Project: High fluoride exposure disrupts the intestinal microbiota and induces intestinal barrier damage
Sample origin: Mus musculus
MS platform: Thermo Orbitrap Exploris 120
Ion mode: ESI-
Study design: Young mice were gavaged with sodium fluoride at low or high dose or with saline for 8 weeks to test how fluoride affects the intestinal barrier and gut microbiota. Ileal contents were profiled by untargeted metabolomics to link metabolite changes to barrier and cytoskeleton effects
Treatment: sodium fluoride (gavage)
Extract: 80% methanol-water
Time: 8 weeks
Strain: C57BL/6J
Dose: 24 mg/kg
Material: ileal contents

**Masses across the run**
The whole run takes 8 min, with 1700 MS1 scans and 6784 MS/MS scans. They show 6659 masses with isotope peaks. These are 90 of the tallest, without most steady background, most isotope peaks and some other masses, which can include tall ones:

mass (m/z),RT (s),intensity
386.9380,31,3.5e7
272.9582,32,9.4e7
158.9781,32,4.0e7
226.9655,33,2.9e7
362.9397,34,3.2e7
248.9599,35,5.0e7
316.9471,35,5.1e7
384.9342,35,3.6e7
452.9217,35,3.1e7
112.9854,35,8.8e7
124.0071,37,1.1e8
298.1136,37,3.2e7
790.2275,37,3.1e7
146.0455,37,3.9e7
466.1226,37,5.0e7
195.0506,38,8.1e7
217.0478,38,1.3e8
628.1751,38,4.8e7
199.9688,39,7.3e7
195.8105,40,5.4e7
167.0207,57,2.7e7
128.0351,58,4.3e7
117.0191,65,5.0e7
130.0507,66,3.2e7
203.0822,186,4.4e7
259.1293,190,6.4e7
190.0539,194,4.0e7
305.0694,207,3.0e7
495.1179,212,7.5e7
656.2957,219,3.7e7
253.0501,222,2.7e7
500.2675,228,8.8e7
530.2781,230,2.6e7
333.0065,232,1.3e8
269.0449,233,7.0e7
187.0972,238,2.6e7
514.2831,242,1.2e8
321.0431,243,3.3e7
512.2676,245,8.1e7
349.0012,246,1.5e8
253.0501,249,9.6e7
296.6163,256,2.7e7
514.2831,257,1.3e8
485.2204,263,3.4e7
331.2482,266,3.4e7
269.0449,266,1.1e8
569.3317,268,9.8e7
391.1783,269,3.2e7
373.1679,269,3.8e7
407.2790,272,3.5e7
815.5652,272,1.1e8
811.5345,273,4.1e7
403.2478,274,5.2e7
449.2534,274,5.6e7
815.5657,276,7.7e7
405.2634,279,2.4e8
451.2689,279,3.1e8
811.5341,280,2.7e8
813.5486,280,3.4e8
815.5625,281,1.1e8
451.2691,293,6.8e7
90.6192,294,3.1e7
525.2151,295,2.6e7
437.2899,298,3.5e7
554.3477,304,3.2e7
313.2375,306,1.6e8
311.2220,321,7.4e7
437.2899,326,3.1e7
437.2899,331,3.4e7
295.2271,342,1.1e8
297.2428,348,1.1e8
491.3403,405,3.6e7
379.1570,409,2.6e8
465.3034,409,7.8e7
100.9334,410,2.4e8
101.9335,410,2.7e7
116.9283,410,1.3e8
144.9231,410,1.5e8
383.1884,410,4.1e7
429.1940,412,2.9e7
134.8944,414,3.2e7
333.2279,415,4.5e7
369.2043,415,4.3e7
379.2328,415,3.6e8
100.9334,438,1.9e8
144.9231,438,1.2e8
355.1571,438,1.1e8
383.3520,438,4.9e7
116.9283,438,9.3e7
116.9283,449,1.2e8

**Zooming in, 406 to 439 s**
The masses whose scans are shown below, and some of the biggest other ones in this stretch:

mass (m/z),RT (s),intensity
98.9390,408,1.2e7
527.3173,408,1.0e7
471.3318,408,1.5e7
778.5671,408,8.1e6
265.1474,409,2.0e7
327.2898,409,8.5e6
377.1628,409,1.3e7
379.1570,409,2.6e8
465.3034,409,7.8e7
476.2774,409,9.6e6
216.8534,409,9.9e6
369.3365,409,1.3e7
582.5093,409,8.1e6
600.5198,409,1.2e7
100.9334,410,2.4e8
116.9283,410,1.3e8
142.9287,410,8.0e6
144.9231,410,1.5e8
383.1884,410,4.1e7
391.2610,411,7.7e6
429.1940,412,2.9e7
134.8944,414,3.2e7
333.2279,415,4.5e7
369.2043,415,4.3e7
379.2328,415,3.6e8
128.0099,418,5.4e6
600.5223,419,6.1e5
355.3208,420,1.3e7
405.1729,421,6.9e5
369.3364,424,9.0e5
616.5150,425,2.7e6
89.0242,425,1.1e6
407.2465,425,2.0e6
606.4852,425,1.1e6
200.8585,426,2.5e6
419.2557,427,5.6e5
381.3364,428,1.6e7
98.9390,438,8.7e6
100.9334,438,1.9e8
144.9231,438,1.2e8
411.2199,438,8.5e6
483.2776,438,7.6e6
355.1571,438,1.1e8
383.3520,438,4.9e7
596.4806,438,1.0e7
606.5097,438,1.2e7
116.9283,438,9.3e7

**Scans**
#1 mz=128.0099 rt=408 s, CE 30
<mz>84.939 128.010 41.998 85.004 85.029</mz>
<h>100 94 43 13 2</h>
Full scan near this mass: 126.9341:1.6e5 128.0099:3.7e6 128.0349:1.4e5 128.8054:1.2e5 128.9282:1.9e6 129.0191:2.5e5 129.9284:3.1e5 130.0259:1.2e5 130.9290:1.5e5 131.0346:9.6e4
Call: Composition C3H2N3O3-; not identified further.

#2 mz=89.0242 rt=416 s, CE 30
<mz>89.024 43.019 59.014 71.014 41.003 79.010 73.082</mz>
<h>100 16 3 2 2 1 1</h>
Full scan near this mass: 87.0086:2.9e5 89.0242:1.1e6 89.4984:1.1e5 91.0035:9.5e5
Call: Composition C3H5O3-; not identified further. Possibly formed in the source.
Peak assignments: m/z 89.024 C3H5O3- precursor; m/z 71.014 C3H3O2- loss of H2O; m/z 59.014 C2H3O2- loss of CH2O; m/z 43.019 C2H3O- loss of CH2O2; m/z 41.003 C2HO- loss of CH4O2

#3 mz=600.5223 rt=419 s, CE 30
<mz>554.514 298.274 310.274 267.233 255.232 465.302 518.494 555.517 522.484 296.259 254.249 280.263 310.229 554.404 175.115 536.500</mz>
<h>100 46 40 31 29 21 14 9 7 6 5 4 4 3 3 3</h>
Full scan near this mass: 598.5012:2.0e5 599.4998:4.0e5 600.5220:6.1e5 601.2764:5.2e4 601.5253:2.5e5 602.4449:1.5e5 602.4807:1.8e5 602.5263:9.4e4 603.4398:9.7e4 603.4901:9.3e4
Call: Composition C35H70NO6-; not identified further. Class: Sphingolipids.
Peak assignments: m/z 554.514 C34H68NO4- loss of CH2O2; m/z 518.494 C34H64NO2-; m/z 310.274 C19H36NO2-; m/z 298.274 C18H36NO2-; m/z 296.259 C18H34NO2-; m/z 267.233 C17H31O2-; m/z 255.232 C16H31O2-; m/z 254.249 C16H32NO-

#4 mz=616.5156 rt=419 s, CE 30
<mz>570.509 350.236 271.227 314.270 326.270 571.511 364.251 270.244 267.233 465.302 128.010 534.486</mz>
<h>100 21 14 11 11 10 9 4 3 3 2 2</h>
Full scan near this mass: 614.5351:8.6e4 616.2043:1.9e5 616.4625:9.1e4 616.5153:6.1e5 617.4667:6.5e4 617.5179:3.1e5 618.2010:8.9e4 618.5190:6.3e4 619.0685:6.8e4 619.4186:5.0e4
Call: Composition C35H70NO7-; not identified further. Class: Sphingolipids.
Peak assignments: m/z 570.509 C34H68NO5- loss of CH2O2; m/z 326.270 C19H36NO3-; m/z 314.270 C18H36NO3-; m/z 271.227 C16H31O3-; m/z 270.244 C16H32NO2-

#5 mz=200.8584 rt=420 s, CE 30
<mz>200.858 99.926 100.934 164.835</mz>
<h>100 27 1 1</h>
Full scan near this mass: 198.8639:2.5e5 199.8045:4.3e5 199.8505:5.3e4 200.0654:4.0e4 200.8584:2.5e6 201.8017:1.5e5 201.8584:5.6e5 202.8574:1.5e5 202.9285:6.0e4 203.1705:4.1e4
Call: Reads as inorganic or metal-containing ion. This scan alone may not settle the call.

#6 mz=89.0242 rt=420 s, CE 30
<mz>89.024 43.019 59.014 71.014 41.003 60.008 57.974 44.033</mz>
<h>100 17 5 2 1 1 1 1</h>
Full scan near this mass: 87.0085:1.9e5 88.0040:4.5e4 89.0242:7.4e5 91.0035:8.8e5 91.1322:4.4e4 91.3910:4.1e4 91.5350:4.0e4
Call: Composition C3H5O3-; not identified further. Possibly formed in the source.
Peak assignments: m/z 89.024 C3H5O3- precursor; m/z 71.014 C3H3O2- loss of H2O; m/z 59.014 C2H3O2- loss of CH2O; m/z 43.019 C2H3O- loss of CH2O2; m/z 41.003 C2HO- loss of CH4O2

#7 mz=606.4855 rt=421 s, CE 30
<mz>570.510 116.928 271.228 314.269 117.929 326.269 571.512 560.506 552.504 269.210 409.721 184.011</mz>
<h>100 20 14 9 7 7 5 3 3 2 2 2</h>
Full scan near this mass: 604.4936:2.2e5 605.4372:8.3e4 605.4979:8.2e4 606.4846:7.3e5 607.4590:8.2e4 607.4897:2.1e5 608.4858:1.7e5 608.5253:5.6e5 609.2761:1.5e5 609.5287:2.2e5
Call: Ion C34H69ClNO5-, likely [M+Cl]- of C34H69NO5; structure open. Class: Sphingolipids.
Peak assignments: m/z 570.510 C34H68NO5- loss of HCl; m/z 326.269 C19H36NO3-; m/z 314.269 C18H36NO3-; m/z 271.228 C16H31O3-

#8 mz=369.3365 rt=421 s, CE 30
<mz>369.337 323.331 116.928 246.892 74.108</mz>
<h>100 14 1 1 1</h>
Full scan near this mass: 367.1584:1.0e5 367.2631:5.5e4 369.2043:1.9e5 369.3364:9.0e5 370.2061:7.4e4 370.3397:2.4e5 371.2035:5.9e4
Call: Composition C23H45O3-; not identified further. Class: Fatty Acyls.
Peak assignments: m/z 369.337 C23H45O3- precursor; m/z 323.331 C22H43O- loss of CH2O2

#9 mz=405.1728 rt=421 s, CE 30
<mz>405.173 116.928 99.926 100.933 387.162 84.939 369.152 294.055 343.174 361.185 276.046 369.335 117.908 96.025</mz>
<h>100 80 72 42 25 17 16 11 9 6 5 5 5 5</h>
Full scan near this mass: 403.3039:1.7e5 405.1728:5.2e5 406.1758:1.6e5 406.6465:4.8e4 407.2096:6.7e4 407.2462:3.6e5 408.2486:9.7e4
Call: Losses from the precursor: H2O to 387.162, 2 H2O to 369.152.

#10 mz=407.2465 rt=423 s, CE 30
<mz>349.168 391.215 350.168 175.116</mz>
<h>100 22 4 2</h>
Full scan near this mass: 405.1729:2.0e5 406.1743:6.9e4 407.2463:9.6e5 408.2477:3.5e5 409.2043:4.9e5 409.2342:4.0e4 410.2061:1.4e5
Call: Tentative formulas, best first: C20H39O6S-, score 0.21.

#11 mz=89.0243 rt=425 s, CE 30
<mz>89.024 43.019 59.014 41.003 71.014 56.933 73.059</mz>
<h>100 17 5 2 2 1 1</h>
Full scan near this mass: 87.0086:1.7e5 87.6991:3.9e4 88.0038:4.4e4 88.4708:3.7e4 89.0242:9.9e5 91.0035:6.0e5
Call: Composition C3H5O3-; not identified further.
Peak assignments: m/z 89.024 C3H5O3- precursor; m/z 71.014 C3H3O2- loss of H2O; m/z 59.014 C2H3O2- loss of CH2O; m/z 43.019 C2H3O- loss of CH2O2; m/z 41.003 C2HO- loss of CH4O2

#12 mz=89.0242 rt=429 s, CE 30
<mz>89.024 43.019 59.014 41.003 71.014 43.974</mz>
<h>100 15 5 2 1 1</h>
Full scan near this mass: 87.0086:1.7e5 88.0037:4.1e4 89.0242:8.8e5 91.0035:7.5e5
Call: Composition C3H5O3-; not identified further.
Peak assignments: m/z 89.024 C3H5O3- precursor; m/z 71.014 C3H3O2- loss of H2O; m/z 59.014 C2H3O2- loss of CH2O; m/z 43.019 C2H3O- loss of CH2O2; m/z 41.003 C2HO- loss of CH4O2

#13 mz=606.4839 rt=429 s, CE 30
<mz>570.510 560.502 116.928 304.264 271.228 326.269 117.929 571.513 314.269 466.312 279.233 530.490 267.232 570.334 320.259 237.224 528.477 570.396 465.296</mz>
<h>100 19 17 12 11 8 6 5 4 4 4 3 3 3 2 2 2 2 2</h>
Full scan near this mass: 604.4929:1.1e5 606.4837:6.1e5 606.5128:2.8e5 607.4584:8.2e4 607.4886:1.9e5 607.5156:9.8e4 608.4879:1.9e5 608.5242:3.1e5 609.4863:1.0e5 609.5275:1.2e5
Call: Ion C34H69ClNO5-, likely [M+Cl]- of C34H69NO5; structure open. Class: Sphingolipids.
Peak assignments: m/z 570.510 C34H68NO5- loss of HCl; m/z 326.269 C19H36NO3-; m/z 314.269 C18H36NO3-; m/z 304.264 C20H34NO-; m/z 271.228 C16H31O3-

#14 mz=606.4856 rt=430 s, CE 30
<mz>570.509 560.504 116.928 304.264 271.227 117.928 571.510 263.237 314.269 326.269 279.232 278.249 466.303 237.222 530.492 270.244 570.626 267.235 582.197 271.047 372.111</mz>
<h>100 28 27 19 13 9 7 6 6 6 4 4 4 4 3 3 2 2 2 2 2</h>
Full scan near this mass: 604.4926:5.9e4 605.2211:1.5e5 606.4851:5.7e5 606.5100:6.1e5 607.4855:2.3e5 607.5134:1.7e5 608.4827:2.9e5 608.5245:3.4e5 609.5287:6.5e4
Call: Ion C34H69ClNO5-, likely [M+Cl]- of C34H69NO5; structure open. Class: Sphingolipids.
Peak assignments: m/z 570.509 C34H68NO5- loss of HCl; m/z 326.269 C19H36NO3-; m/z 314.269 C18H36NO3-; m/z 304.264 C20H34NO-; m/z 279.232 C18H31O2-; m/z 271.227 C16H31O3-; m/z 263.237 C18H31O-

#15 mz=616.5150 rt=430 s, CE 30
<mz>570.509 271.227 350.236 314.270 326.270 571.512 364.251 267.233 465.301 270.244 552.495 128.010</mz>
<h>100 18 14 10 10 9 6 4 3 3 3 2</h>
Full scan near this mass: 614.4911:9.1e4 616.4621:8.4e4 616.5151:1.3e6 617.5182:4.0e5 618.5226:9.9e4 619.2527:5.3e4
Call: Appears at about the same time as scan 7, and together they fit one molecule, C34H69NO5, as [M+Cl]- there and [M+HCOO]- here. So this ion is probably C35H70NO7-.
Peak assignments: m/z 570.509 C34H68NO5- loss of CH2O2; m/z 326.270 C19H36NO3-; m/z 314.270 C18H36NO3-; m/z 271.227 C16H31O3-

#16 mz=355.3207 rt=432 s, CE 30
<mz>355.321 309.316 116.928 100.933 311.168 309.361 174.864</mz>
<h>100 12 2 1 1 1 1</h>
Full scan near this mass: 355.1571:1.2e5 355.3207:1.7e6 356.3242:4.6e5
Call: Composition C22H43O3-; not identified further. Class: Fatty Acyls.
Peak assignments: m/z 355.321 C22H43O3- precursor; m/z 309.316 C21H41O- loss of CH2O2

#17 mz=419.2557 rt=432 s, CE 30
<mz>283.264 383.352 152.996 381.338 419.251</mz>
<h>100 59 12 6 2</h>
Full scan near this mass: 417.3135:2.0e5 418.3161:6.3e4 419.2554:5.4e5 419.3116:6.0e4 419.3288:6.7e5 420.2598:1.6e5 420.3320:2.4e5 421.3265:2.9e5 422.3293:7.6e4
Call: Tentatively CPA(18:0/0:0), CCCCCCCCCCCCCCCCCC(=O)OCC1COP(=O)(O)O1 or a related isomer (C21H41O6P, [M-H]-). Class: Glycerophospholipids. The spectrum may be mixed.
Peak assignments: m/z 283.264 C18H35O2-; m/z 152.996 C3H6O5P-

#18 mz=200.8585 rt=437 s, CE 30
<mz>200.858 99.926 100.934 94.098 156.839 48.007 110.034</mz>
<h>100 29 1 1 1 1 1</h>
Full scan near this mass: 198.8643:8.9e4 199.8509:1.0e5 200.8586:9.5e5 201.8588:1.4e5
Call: Reads as inorganic or metal-containing ion.

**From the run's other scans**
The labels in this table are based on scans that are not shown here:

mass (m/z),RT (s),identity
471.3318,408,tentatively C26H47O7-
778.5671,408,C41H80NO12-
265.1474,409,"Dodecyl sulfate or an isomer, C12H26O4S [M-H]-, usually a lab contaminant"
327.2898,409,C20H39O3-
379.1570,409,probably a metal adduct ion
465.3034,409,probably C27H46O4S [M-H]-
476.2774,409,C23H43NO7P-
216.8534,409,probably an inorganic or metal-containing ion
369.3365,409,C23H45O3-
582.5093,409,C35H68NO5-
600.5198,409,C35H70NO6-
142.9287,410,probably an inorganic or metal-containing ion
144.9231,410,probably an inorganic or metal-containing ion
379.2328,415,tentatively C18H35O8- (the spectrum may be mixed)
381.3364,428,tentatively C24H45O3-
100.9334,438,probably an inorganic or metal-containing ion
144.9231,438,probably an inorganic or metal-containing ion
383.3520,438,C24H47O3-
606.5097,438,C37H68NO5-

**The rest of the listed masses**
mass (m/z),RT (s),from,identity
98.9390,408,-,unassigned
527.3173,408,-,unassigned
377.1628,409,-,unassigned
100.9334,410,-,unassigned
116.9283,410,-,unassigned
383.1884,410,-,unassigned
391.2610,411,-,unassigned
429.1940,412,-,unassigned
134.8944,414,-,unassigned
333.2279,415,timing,probably [M-H]- of the molecule that gives 379.2328 (tentatively C17H34O6)
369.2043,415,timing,probably [M+Cl]- of the molecule that gives 379.2328 (tentatively C17H34O6)
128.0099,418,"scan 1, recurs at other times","probably C3H2N3O3- (perhaps background, or a peak's tail)"
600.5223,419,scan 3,C35H70NO6-
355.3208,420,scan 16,C22H43O3-
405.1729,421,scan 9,unassigned
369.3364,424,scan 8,C23H45O3-
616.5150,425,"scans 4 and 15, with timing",probably [M+HCOO]- of the molecule that gives 606.4852 (C34H69NO5)
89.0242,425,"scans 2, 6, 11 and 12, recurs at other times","C3H5O3- (perhaps background, or a peak's tail)"
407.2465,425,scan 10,unassigned
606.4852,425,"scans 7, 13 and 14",probably C34H69NO5 [M+Cl]-
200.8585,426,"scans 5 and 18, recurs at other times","probably an inorganic or metal-containing ion (perhaps background, or a peak's tail)"
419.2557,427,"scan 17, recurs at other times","tentatively CPA(18:0/0:0) or an isomer, C21H41O6P [M-H]- (the spectrum may be mixed) (perhaps background, or a peak's tail)"
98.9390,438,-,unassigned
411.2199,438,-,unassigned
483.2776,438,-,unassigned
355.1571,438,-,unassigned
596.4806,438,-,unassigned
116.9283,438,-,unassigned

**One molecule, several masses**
- At 415 s, 3 masses probably come from one molecule, C17H34O6: 379.2328 [M+HCOO]-, 333.2279 [M-H]- and 369.2043 [M+Cl]-.
- At 425 s, 2 masses probably come from one molecule, C34H69NO5: 606.4852 [M+Cl]- and 616.5150 [M+HCOO]-.